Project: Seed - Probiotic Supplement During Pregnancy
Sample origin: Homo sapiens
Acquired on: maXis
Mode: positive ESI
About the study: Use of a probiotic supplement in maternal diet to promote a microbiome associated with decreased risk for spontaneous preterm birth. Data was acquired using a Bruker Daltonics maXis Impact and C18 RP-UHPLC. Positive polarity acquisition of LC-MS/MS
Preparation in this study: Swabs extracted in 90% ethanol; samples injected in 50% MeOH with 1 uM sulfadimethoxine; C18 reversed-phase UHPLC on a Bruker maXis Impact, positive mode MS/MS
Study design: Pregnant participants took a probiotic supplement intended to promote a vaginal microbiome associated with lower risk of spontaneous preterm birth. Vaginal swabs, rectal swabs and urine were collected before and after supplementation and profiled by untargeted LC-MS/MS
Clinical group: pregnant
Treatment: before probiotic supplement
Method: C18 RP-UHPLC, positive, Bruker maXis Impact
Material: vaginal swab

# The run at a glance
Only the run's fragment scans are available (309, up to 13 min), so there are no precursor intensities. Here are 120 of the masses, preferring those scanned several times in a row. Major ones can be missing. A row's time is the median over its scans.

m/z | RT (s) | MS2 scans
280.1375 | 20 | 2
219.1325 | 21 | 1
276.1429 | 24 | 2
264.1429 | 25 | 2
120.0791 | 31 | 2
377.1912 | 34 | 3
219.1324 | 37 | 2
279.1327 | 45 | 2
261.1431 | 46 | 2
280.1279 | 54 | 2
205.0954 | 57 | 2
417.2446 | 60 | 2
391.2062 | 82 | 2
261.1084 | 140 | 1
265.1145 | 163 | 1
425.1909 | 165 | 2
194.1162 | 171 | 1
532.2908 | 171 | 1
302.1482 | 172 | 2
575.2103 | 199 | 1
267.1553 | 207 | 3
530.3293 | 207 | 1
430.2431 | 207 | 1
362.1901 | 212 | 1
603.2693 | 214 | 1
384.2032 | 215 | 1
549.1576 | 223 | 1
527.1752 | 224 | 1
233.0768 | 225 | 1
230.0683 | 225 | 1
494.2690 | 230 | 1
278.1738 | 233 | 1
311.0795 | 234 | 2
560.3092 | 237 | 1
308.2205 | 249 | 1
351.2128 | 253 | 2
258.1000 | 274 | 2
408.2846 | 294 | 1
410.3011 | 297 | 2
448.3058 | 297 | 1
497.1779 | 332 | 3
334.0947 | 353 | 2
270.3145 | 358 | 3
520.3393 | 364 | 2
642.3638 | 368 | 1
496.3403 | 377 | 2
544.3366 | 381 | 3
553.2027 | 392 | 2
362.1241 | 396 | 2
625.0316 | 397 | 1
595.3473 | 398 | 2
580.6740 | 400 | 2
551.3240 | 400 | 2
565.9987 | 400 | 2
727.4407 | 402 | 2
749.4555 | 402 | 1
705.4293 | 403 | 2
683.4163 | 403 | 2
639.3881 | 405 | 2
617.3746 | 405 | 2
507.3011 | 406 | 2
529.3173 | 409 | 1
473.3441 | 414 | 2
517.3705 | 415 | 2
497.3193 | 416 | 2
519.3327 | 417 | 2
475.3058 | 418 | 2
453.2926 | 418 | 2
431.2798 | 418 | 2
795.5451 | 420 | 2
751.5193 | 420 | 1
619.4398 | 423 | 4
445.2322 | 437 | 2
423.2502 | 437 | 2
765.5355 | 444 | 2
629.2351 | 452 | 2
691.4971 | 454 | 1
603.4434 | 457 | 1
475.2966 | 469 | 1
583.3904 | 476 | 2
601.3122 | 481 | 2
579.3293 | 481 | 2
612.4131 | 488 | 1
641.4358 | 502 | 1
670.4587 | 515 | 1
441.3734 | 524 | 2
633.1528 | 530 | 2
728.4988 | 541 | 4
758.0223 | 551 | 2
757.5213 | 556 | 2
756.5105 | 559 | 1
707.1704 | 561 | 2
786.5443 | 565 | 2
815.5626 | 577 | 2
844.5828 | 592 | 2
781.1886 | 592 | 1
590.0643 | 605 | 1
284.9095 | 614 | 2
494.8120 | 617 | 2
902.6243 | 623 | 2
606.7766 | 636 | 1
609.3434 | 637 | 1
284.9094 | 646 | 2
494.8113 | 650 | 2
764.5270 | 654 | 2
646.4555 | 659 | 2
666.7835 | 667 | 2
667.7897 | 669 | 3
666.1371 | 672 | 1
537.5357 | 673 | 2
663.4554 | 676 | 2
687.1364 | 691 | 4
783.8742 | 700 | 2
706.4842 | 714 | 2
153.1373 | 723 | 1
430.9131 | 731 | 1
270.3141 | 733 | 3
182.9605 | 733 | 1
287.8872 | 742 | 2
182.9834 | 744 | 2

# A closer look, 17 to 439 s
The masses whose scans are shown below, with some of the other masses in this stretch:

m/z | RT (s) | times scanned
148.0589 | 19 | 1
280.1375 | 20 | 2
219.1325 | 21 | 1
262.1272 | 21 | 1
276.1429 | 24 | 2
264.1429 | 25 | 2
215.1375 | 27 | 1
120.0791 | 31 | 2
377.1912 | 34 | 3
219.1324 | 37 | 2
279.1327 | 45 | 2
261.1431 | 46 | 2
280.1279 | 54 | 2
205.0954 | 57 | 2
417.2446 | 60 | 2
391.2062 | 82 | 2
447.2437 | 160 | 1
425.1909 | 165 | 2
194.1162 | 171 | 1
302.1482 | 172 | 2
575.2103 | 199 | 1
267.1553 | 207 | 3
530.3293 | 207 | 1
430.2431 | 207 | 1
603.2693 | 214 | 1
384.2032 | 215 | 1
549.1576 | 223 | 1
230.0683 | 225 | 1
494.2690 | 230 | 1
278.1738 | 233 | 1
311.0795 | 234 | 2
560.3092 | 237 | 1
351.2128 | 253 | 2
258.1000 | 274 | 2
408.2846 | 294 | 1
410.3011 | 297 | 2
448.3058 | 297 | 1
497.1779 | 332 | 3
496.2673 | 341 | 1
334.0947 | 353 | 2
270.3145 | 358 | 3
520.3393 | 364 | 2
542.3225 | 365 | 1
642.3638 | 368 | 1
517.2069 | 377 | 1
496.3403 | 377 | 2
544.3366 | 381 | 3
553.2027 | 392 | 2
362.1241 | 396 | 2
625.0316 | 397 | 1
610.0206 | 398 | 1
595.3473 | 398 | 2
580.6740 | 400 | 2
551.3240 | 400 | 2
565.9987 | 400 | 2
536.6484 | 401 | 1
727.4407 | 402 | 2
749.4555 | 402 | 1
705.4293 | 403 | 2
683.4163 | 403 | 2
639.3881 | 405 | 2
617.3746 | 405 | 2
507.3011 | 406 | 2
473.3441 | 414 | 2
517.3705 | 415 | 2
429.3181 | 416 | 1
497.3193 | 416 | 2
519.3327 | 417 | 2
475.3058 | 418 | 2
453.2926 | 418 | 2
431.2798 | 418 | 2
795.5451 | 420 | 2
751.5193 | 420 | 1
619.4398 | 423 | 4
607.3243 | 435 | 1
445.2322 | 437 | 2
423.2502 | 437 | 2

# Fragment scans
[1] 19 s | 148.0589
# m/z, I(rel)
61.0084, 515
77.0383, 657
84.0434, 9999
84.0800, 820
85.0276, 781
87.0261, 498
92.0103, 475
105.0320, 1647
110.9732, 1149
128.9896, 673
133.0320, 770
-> Likely glutamic acid, NC(CCC(=O)O)C(=O)O (C5H9NO4, [M+H]+). Class: Carboxylic acids and derivatives.
Peaks:
  m/z 85.0276 C4H5O2+ loss of CH5NO2
  m/z 84.0434 C4H6NO+ loss of CH2O2 + H2O
Structure candidates for C5H9NO4 [M+H]+, most likely first:
  glutamic acid, NC(CCC(=O)O)C(=O)O: 85%
  something else: 15%

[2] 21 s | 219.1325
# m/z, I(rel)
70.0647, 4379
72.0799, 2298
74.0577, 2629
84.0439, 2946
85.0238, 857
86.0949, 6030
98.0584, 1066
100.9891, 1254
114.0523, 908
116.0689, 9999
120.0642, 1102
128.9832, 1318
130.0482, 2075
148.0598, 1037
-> Likely formula C9H18N2O4 ([M+H]+, ion C9H19N2O4+). Class: Carboxylic acids and derivatives.
Peaks:
  m/z 148.0598 C5H10NO4+ loss of C4H9N
  m/z 130.0482 C5H8NO3+ loss of C4H11NO
  m/z 120.0642 C4H10NO3+ loss of C5H9NO
  m/z 116.0689 C5H10NO2+ loss of C4H9NO2
  m/z 114.0523 C5H8NO2+ loss of C4H11NO2
  m/z 98.0584 C5H8NO+ loss of C4H11NO3
  m/z 86.0949 C5H12N+ loss of C4H7NO4
  m/z 84.0439 C4H6NO+ loss of C5H13NO3
  m/z 74.0577 C3H8NO+ loss of C6H11NO3
  m/z 72.0799 C4H10N+ loss of C5H9NO4
  m/z 70.0647 C4H8N+ loss of C5H11NO4

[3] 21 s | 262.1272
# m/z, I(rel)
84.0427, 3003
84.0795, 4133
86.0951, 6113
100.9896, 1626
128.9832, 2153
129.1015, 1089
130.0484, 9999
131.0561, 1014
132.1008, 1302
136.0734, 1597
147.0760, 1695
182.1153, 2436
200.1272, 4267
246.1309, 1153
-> Best ion formula, uncertain: C11H20NO6+. Class: Carboxylic acids and derivatives.
Peaks:
  m/z 200.1272 C10H18NO3+ loss of CH2O3
  m/z 182.1153 C10H16NO2+ loss of CH4O4
  m/z 136.0734 C8H10NO+
  m/z 132.1008 C6H14NO2+ loss of C5H6O4
  m/z 130.0484 C5H8NO3+ loss of C6H12O3
  m/z 86.0951 C5H12N+ loss of C6H8O6
  m/z 84.0795 C5H10N+ loss of C6H10O6
  m/z 84.0427 C4H6NO+ loss of C7H14O5

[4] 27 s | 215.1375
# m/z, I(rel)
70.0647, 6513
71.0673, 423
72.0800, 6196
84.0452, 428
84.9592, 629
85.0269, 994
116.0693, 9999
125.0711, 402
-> Likely formula C10H18N2O3 ([M+H]+, ion C10H19N2O3+). Class: Carboxylic acids and derivatives.
Peaks:
  m/z 125.0711 C6H9N2O+ loss of C4H10O2
  m/z 116.0693 C5H10NO2+ loss of C5H9NO
  m/z 85.0269 C4H5O2+ loss of C6H14N2O
  m/z 84.0452 C4H6NO+ loss of C6H13NO2
  m/z 72.0800 C4H10N+ loss of C6H9NO3
  m/z 70.0647 C4H8N+ loss of C6H11NO3

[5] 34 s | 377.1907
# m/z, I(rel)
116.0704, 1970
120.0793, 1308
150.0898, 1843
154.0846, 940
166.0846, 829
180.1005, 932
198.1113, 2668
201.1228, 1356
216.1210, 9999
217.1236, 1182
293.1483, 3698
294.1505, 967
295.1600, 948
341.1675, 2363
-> Likely formula C16H28N2O8 ([M+H]+, ion C16H29N2O8+). Class: Carboxylic acids and derivatives.
Peaks:
  m/z 341.1675 C16H25N2O6+ loss of 2 H2O
  m/z 293.1483 C15H21N2O4+
  m/z 216.1210 C10H18NO4+ loss of C6H11NO4
  m/z 201.1228 C9H17N2O3+ loss of C7H12O5
  m/z 198.1113 C10H16NO3+ loss of C6H13NO5
  m/z 180.1005 C10H14NO2+ loss of C6H15NO6
  m/z 166.0846 C9H12NO2+
  m/z 154.0846 C8H12NO2+
  m/z 150.0898 C9H12NO+
  m/z 120.0793 C8H10N+
  m/z 116.0704 C5H10NO2+
Structure candidates for C16H28N2O8 [M+H]+, most likely first:
  CC(C)C(NCC(=O)C(O)C(O)C(O)CO)C(=O)N1CCCC1C(=O)O (in silico): 14%
  something else: 86%

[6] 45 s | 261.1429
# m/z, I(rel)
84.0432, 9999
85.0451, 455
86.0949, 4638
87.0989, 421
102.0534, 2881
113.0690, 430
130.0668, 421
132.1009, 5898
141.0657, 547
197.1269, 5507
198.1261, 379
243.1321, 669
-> Likely formula C11H20N2O5 ([M+H]+, ion C11H21N2O5+). Class: Carboxylic acids and derivatives.
Peaks:
  m/z 243.1321 C11H19N2O4+ loss of H2O
  m/z 197.1269 C10H17N2O2+ loss of CH2O2 + H2O
  m/z 141.0657 C6H9N2O2+ loss of C5H12O3
  m/z 132.1009 C6H14NO2+ loss of C5H7NO3
  m/z 113.0690 C5H9N2O+ loss of C6H12O4
  m/z 102.0534 C4H8NO2+ loss of C7H13NO3
  m/z 86.0949 C5H12N+ loss of C6H9NO5
  m/z 84.0432 C4H6NO+ loss of C7H15NO4
Structure candidates for C11H20N2O5 [M+H]+, most likely first:
  Glu-Leu, CC(C)CC(NC(=O)C(N)CCC(=O)O)C(=O)O: 50%
  glutamylisoleucine, CCC(C)C(NC(=O)C(N)CCC(=O)O)C(=O)O: 4%
  something else: 46%

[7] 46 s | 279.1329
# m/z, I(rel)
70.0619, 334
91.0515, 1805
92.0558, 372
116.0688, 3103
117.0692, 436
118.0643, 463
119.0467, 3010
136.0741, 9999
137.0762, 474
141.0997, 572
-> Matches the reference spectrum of tyrosyl-proline. Formula C14H18N2O4, ion [M+H]+, structure Oc1ccc(CC(N)C(=O)N2CCCC2C(=O)O)cc1. (Organic acids and derivatives > Carboxylic acids and derivatives).
Peaks:
  m/z 136.0741 C8H10NO+ tyrosine immonium
  m/z 119.0467 C8H7O+ loss of C6H12N2O3
  m/z 118.0643 C8H8N+ loss of C6H11NO4
  m/z 116.0688 C5H10NO2+ (piece *N1CCCC1C(=O)O)
  m/z 91.0515 C7H7+ benzyl/tropylium

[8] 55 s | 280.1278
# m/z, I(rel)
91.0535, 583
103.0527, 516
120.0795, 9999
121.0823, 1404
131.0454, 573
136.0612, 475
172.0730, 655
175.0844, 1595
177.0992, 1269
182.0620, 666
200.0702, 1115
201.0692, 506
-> [M+H]+ of C13H17N3O4; probably asparaginyl-phenylalanine, NC(=O)CC(N)C(=O)NC(Cc1ccccc1)C(=O)O or a near isomer. Class: Carboxylic acids and derivatives.
Peaks:
  m/z 200.0702 C12H10NO2+
  m/z 177.0992 C10H13N2O+ loss of C3H5NO3
  m/z 175.0844 C10H11N2O+ loss of C3H7NO3
  m/z 172.0730 C11H10NO+ loss of C2H8N2O3
  m/z 131.0454 C4H7N2O3+ loss of C9H11NO
  m/z 120.0795 C8H10N+ loss of C5H8N2O4
  m/z 103.0527 C8H7+ loss of C5H11N3O4
  m/z 91.0535 C7H7+ loss of C6H11N3O4
Structure candidates for C13H17N3O4 [M+H]+, most likely first:
  asparaginyl-phenylalanine, NC(=O)CC(N)C(=O)NC(Cc1ccccc1)C(=O)O: 35%
  something else: 65%

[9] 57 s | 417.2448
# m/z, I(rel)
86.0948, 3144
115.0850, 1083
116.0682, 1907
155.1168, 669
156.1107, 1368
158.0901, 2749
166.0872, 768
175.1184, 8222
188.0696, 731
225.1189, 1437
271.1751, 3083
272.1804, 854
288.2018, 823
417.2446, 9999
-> Likely formula C17H32N6O6 ([M+H]+, ion C17H33N6O6+). Class: Polypeptides.
Peaks:
  m/z 417.2446 precursor
  m/z 288.2018 C12H26N5O3+ loss of C5H7NO3
  m/z 271.1751 C12H23N4O3+ loss of C5H10N2O3
  m/z 188.0696 C11H10NO2+
  m/z 158.0901 C6H12N3O2+
  m/z 156.1107 C7H14N3O+
  m/z 155.1168 C8H15N2O+
  m/z 115.0850 C5H11N2O+
  m/z 86.0948 C5H12N+

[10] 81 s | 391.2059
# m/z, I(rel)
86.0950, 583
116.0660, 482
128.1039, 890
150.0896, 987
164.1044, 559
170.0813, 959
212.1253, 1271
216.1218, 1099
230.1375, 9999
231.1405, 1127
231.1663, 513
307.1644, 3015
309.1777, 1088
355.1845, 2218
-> Likely formula C17H30N2O8 ([M+H]+, ion C17H31N2O8+). Class: Carboxylic acids and derivatives.
Peaks:
  m/z 355.1845 C17H27N2O6+ loss of 2 H2O
  m/z 309.1777 C16H25N2O4+
  m/z 307.1644 C16H23N2O4+
  m/z 231.1663 C11H23N2O3+ loss of C6H8O5
  m/z 230.1375 C11H20NO4+ loss of C6H11NO4
  m/z 216.1218 C10H18NO4+ loss of C7H13NO4
  m/z 212.1253 C11H18NO3+ loss of C6H13NO5
  m/z 170.0813 C8H12NO3+
  m/z 164.1044 C10H14NO+
  m/z 150.0896 C9H12NO+
  m/z 128.1039 C7H14NO+
  m/z 86.0950 C5H12N+
Structure candidates for C17H30N2O8 [M+H]+, most likely first:
  CC(C)CC(NCC(=O)C(O)C(O)C(O)CO)C(=O)N1CCCC1C(=O)O (in silico): 17%
  CCC(C)C(NCC(=O)C(O)C(O)C(O)CO)C(=O)N1CCCC1C(=O)O (in silico): 3%
  something else: 80%

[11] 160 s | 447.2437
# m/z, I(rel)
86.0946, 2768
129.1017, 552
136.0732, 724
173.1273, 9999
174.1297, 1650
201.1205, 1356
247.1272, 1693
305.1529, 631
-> Likely formula C19H34N4O8 ([M+H]+, ion C19H35N4O8+).
Peaks:
  m/z 305.1529 C14H25O7+ loss of C5H10N4O
  m/z 247.1272 C10H19N2O5+
  m/z 201.1205 C9H17N2O3+
  m/z 173.1273 C8H17N2O2+
  m/z 136.0732 C8H10NO+
  m/z 129.1017 C6H13N2O+
  m/z 86.0946 C5H12N+

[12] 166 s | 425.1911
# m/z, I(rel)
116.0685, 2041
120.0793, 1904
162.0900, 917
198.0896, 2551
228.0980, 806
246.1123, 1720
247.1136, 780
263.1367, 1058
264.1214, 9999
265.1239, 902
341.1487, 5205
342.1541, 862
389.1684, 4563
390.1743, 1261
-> Likely formula C20H28N2O8 ([M+H]+, ion C20H29N2O8+). Class: Carboxylic acids and derivatives.
Peaks:
  m/z 389.1684 C20H25N2O6+ loss of 2 H2O
  m/z 341.1487 C19H21N2O4+
  m/z 264.1214 C14H18NO4+ loss of C6H11NO4
  m/z 263.1367 C14H19N2O3+ loss of C6H10O5
  m/z 228.0980 C14H14NO2+ loss of C6H15NO6
  m/z 198.0896 C13H12NO+
  m/z 162.0900 C10H12NO+
  m/z 120.0793 C8H10N+
  m/z 116.0685 C5H10NO2+
Structure candidates for C20H28N2O8 [M+H]+, most likely first:
  O=C(CNC(Cc1ccccc1)C(=O)N1CCCC1C(=O)O)C(O)C(O)C(O)CO (in silico): 19%
  O=C(O)C1CCCN1C(=O)C(Cc1ccccc1)NCC1(O)OC(CO)C(O)C1O (in silico): 4%
  something else: 77%

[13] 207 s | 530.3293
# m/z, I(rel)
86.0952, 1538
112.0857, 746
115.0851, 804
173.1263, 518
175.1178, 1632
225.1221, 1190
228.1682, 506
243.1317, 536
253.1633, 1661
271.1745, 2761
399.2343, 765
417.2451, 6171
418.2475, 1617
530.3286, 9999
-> Likely formula C23H43N7O7 ([M+H]+, ion C23H44N7O7+).
Peaks:
  m/z 530.3286 precursor
  m/z 271.1745 C12H23N4O3+
  m/z 228.1682 C11H22N3O2+
  m/z 225.1221 C11H17N2O3+
  m/z 175.1178 C6H15N4O2+
  m/z 173.1263 C8H17N2O2+
  m/z 115.0851 C5H11N2O+
  m/z 112.0857 C5H10N3+
  m/z 86.0952 C5H12N+

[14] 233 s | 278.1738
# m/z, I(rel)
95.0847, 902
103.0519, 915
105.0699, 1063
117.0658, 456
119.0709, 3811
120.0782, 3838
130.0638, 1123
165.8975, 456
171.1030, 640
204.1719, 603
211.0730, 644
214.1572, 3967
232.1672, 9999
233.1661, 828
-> Likely formula C16H23NO3 ([M+H]+, ion C16H24NO3+). Class: Carboxylic acids and derivatives.
Peaks:
  m/z 232.1672 C15H22NO+ loss of CH2O2
  m/z 214.1572 C15H20N+ loss of CH2O2 + H2O
  m/z 204.1719 C14H22N+ loss of C2H2O3
  m/z 130.0638 C9H8N+ loss of C7H16O3
  m/z 120.0782 C8H10N+ loss of C8H14O3
  m/z 119.0709 C5H11O3+ loss of C11H13N
  m/z 105.0699 C8H9+ loss of C8H15NO3
  m/z 103.0519 C8H7+ loss of C8H17NO3
  m/z 95.0847 C7H11+ loss of C9H13NO3
Structure candidates for C16H23NO3 [M+H]+, most likely first:
  CCCCCC(=O)CNC(Cc1ccccc1)C(=O)O (in silico): 18%
  something else: 82%

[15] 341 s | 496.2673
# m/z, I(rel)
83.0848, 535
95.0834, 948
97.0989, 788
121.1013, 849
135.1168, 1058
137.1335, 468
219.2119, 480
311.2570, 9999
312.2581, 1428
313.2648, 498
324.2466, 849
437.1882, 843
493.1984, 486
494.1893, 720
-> The ion is C22H43NO9P+. Class: Glycerophospholipids.
Peaks:
  m/z 437.1882 C19H34O9P+ loss of C3H9N
  m/z 324.2466 C19H34NO3+ loss of C3H9O6P
  m/z 311.2570 C19H35O3+ loss of C3H8NO6P
  m/z 135.1168 C10H15+
  m/z 121.1013 C9H13+
  m/z 97.0989 C7H13+
  m/z 95.0834 C7H11+
  m/z 83.0848 C6H11+

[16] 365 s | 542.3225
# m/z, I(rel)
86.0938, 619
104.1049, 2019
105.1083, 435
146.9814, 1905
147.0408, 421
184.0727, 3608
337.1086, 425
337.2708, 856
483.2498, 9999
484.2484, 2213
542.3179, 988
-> The ion is C26H50NNaO7P+.

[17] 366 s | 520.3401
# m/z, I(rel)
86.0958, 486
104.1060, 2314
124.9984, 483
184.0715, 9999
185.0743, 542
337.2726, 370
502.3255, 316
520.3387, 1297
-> Lipid: LPC 18:2 (C26H50NO7P, [M+H]+).
Peaks:
  m/z 520.3387 precursor
  m/z 184.0715 C5H15NO4P+
  m/z 124.9984 C2H6O4P+
  m/z 104.1060 C5H14NO+
  m/z 86.0958 C5H12N+

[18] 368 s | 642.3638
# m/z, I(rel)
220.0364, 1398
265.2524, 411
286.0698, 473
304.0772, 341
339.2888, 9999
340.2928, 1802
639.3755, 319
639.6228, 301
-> Formula candidates: C36H52NO9+, score 0.09. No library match.

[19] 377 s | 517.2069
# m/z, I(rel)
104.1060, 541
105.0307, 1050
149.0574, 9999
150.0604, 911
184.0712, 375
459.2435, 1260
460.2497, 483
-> Best ion formula, uncertain: C27H33O10+. This scan alone may not settle the call.
Peaks:
  m/z 149.0574 C9H9O2+
  m/z 105.0307 C7H5O+
Structure candidates for C27H32O10 [M+H]+, most likely first:
  O=C(CCCC(=O)OCCOCCOC(=O)c1ccccc1)OCCOCCOC(=O)c1ccccc1 (in silico): 11%
  something else: 89%

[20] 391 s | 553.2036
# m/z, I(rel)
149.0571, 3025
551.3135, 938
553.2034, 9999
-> Best ion formula, uncertain: C28H34NaO10+. This scan alone may not settle the call.
Structure candidates for C28H34O10 [M+Na]+, most likely first:
  bis[2-(2-benzoyloxyethoxy)ethyl] hexanedioate, O=C(CCCCC(=O)OCCOCCOC(=O)c1ccccc1)OCCOCCOC(=O)c1ccccc1: 34%
  something else: 66%

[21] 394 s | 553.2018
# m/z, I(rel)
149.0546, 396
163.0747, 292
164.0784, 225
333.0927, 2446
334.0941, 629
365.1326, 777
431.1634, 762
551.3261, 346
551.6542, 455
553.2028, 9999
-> Best ion formula, uncertain: C28H34NaO10+. This scan alone may not settle the call.
Peaks:
  m/z 553.2028 precursor
  m/z 163.0747 C10H11O2+
  m/z 149.0546 C7H10NaO2+
Structure candidates for C28H34O10 [M+Na]+, most likely first:
  bis[2-(2-benzoyloxyethoxy)ethyl] hexanedioate, O=C(CCCCC(=O)OCCOCCOC(=O)c1ccccc1)OCCOCCOC(=O)c1ccccc1: 34%
  something else: 66%

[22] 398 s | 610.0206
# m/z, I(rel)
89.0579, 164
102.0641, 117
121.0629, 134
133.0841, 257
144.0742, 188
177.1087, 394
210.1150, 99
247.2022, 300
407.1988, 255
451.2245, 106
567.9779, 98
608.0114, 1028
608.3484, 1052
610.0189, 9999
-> Fragments with one fitting formula: 89.0579 C4H9O2+. Commonly read as 89.0579 (polyethylene glycol unit), though other structures fit. No confident formula. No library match.

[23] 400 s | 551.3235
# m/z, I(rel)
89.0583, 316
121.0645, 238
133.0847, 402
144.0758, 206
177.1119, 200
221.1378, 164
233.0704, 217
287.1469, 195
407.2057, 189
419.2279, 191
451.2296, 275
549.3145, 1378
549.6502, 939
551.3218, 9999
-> Fragments with one fitting formula: 89.0583 C4H9O2+. Commonly read as 89.0583 (polyethylene glycol unit), though other structures fit. No confident formula. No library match.

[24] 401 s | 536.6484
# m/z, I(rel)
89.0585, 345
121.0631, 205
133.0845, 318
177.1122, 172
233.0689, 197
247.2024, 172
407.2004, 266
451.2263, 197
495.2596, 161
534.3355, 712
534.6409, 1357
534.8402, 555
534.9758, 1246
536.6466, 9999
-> Likely inorganic or metal-containing ion. This scan alone may not settle the call.

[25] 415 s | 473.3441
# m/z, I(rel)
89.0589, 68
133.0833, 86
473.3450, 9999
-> Best ion formula, uncertain: C24H50NaO7+. This scan alone may not settle the call.
Structure candidates for C24H50O7 [M+Na]+, most likely first:
  Hexaethylene glycol monododecyl ether, CCCCCCCCCCCCOCCOCCOCCOCCOCCOCCO: 34%
  something else: 66%

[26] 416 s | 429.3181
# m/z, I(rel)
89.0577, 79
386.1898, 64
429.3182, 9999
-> Best ion formula, uncertain: C24H45O6+. May be an in-source fragment.

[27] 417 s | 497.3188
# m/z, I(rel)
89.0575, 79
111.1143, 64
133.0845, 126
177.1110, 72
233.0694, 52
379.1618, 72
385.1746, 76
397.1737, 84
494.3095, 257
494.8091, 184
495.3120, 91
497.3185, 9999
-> Fragments with one fitting formula: 111.1143 C8H15+, 89.0575 C4H9O2+. Commonly read as 89.0575 (polyethylene glycol unit), though other structures fit. No confident formula. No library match.

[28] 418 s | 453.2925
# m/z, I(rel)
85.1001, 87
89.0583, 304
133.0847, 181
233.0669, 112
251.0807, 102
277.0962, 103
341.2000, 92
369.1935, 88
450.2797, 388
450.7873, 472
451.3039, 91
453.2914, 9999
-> Fragments with one fitting formula: 89.0583 C4H9O2+, 85.1001 C6H13+. Commonly read as 89.0583 (polyethylene glycol unit), though other structures fit. No confident formula. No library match.

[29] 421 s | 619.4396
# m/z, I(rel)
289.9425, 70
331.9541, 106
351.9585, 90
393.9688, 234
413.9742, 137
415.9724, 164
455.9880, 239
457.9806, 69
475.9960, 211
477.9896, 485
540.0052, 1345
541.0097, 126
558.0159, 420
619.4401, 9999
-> Best ion formula, uncertain: C31H64NaO10+. This ion alone may not settle the call.

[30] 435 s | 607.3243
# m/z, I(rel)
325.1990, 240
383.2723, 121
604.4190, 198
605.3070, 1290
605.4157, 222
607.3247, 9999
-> Best ion formula, uncertain: C34H48NaO8+. This scan alone may not settle the call.

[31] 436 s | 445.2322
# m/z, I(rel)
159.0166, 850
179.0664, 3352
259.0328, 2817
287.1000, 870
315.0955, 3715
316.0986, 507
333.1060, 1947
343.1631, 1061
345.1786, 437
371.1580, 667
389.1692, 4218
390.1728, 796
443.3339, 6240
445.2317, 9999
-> Best ion formula, uncertain: C20H39NaO7P+.
Peaks:
  m/z 445.2317 precursor
  m/z 389.1692 C16H31NaO7P+ loss of C4H8
  m/z 371.1580 C16H29NaO6P+ loss of C4H10O
  m/z 333.1060 C12H23NaO7P+ loss of C8H16
  m/z 315.0955 C12H21NaO6P+ loss of C8H18O
  m/z 287.1000 C11H21NaO5P+ loss of C9H18O2
  m/z 259.0328 C8H13NaO6P+ loss of C12H26O
  m/z 159.0166 C4H9NaO3P+

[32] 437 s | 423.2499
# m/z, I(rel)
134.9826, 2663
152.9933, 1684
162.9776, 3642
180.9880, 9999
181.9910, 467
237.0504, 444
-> [M+H]+ of C20H39O7P; best candidate, uncertain: dibutyl 2-dibutoxyphosphorylbutanedioate, CCCCOC(=O)CC(C(=O)OCCCC)P(=O)(OCCCC)OCCCC. Class: Organic phosphonic acids and derivatives.
Peaks:
  m/z 237.0504 C8H14O6P+ loss of C12H26O
  m/z 180.9880 C4H6O6P+
  m/z 162.9776 C4H4O5P+
  m/z 152.9933 C3H6O5P+
  m/z 134.9826 C3H4O4P+
Structure candidates for C20H39O7P [M+H]+, most likely first:
  dibutyl 2-dibutoxyphosphorylbutanedioate, CCCCOC(=O)CC(C(=O)OCCCC)P(=O)(OCCCC)OCCCC: 64%
  something else: 36%

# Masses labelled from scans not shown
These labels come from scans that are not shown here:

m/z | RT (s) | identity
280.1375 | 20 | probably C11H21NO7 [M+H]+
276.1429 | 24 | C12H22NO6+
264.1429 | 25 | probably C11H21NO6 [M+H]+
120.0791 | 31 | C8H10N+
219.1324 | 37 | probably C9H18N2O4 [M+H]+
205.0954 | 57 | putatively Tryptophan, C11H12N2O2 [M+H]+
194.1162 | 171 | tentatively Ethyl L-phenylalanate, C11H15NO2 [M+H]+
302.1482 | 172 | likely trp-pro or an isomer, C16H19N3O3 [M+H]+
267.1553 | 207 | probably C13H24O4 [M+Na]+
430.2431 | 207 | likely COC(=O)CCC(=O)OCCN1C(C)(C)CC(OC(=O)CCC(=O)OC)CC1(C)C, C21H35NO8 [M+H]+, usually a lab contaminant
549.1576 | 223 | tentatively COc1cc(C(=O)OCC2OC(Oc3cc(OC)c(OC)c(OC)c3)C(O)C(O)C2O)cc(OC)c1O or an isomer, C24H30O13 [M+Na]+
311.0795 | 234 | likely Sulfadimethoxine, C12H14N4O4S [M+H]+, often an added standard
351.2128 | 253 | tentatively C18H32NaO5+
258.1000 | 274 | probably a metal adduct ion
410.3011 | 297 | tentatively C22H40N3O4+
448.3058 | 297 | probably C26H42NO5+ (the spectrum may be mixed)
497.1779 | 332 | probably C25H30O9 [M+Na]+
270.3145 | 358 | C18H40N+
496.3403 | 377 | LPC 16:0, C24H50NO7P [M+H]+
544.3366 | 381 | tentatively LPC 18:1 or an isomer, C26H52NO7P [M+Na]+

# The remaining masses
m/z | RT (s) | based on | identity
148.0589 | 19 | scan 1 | likely glutamic acid, C5H9NO4 [M+H]+
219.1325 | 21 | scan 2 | probably C9H18N2O4 [M+H]+
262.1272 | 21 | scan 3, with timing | probably [M+H-H2O]+ of the molecule that gives 280.1375 (C11H21NO7)
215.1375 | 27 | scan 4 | probably C10H18N2O3 [M+H]+
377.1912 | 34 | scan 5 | probably C16H28N2O8 [M+H]+
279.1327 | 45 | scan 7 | putatively tyrosyl-proline, C14H18N2O4 [M+H]+
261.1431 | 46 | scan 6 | probably C11H20N2O5 [M+H]+
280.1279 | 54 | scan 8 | likely asparaginyl-phenylalanine or an isomer, C13H17N3O4 [M+H]+
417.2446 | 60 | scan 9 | probably C17H32N6O6 [M+H]+
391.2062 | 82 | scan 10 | probably C17H30N2O8 [M+H]+
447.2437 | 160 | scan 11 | probably C19H34N4O8 [M+H]+
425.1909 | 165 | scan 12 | probably C20H28N2O8 [M+H]+
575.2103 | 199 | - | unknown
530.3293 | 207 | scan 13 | probably C23H43N7O7 [M+H]+
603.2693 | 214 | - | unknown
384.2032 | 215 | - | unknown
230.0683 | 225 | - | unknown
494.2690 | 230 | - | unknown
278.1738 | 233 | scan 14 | probably C16H23NO3 [M+H]+
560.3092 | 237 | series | likely a PEG-type polymer or detergent, one of a series 44.026 Da apart in neutral mass
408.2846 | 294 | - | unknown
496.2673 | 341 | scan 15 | C22H43NO9P+
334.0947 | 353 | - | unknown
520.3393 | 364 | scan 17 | LPC 18:2, C26H50NO7P [M+H]+
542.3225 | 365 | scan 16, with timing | probably [M+Na]+ of the molecule that gives 520.3393 (LPC 18:2)
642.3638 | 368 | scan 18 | unknown
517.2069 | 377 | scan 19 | tentatively C27H33O10+
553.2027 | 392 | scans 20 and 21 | tentatively C28H34NaO10+
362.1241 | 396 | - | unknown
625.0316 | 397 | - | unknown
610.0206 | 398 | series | likely a PEG-type polymer or detergent, one of a series 44.026 Da apart in neutral mass
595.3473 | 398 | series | likely a PEG-type polymer or detergent, one of a series 44.026 Da apart in neutral mass
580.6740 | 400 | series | likely a PEG-type polymer or detergent, one of a series 44.026 Da apart in neutral mass
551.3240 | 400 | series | likely a PEG-type polymer or detergent, one of a series 44.026 Da apart in neutral mass
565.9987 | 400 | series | likely a PEG-type polymer or detergent, one of a series 44.026 Da apart in neutral mass
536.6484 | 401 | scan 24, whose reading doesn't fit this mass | likely a PEG-type polymer or detergent, one of a series 44.026 Da apart in neutral mass
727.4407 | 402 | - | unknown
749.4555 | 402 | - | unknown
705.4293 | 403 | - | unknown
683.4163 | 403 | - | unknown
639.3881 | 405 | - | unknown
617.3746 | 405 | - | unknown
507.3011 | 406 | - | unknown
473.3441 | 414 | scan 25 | tentatively C24H50NaO7+
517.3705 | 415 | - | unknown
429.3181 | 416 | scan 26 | tentatively C24H45O6+
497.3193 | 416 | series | likely a PEG-type polymer or detergent, one of a series 44.026 Da apart in neutral mass
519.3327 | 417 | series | likely a PEG-type polymer or detergent, one of a series 44.026 Da apart in neutral mass
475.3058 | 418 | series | likely a PEG-type polymer or detergent, one of a series 44.026 Da apart in neutral mass
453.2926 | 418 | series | likely a PEG-type polymer or detergent, one of a series 44.026 Da apart in neutral mass
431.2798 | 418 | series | likely a PEG-type polymer or detergent, one of a series 44.026 Da apart in neutral mass
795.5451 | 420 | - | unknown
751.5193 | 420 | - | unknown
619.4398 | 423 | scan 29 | tentatively C31H64NaO10+
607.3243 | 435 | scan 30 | tentatively C34H48NaO8+
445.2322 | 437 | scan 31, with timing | probably [M+Na]+ of the molecule that gives 423.2502 (tentatively dibutyl 2-dibutoxyphosphorylbutanedioate), usually a lab contaminant
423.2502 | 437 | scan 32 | tentatively dibutyl 2-dibutoxyphosphorylbutanedioate, C20H39O7P [M+H]+, usually a lab contaminant

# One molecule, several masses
- At 20 s, 2 masses probably come from one molecule, C11H21NO7: 280.1375 [M+H]+ and 262.1272 [M+H-H2O]+.
- At 364 s, 2 masses probably come from one molecule, LPC 18:2 (C26H50NO7P): 520.3393 [M+H]+ and 542.3225 [M+Na]+.
- At 437 s, 2 masses probably come from one molecule, tentatively dibutyl 2-dibutoxyphosphorylbutanedioate (C20H39O7P), usually a lab contaminant: 423.2502 [M+H]+ and 445.2322 [M+Na]+.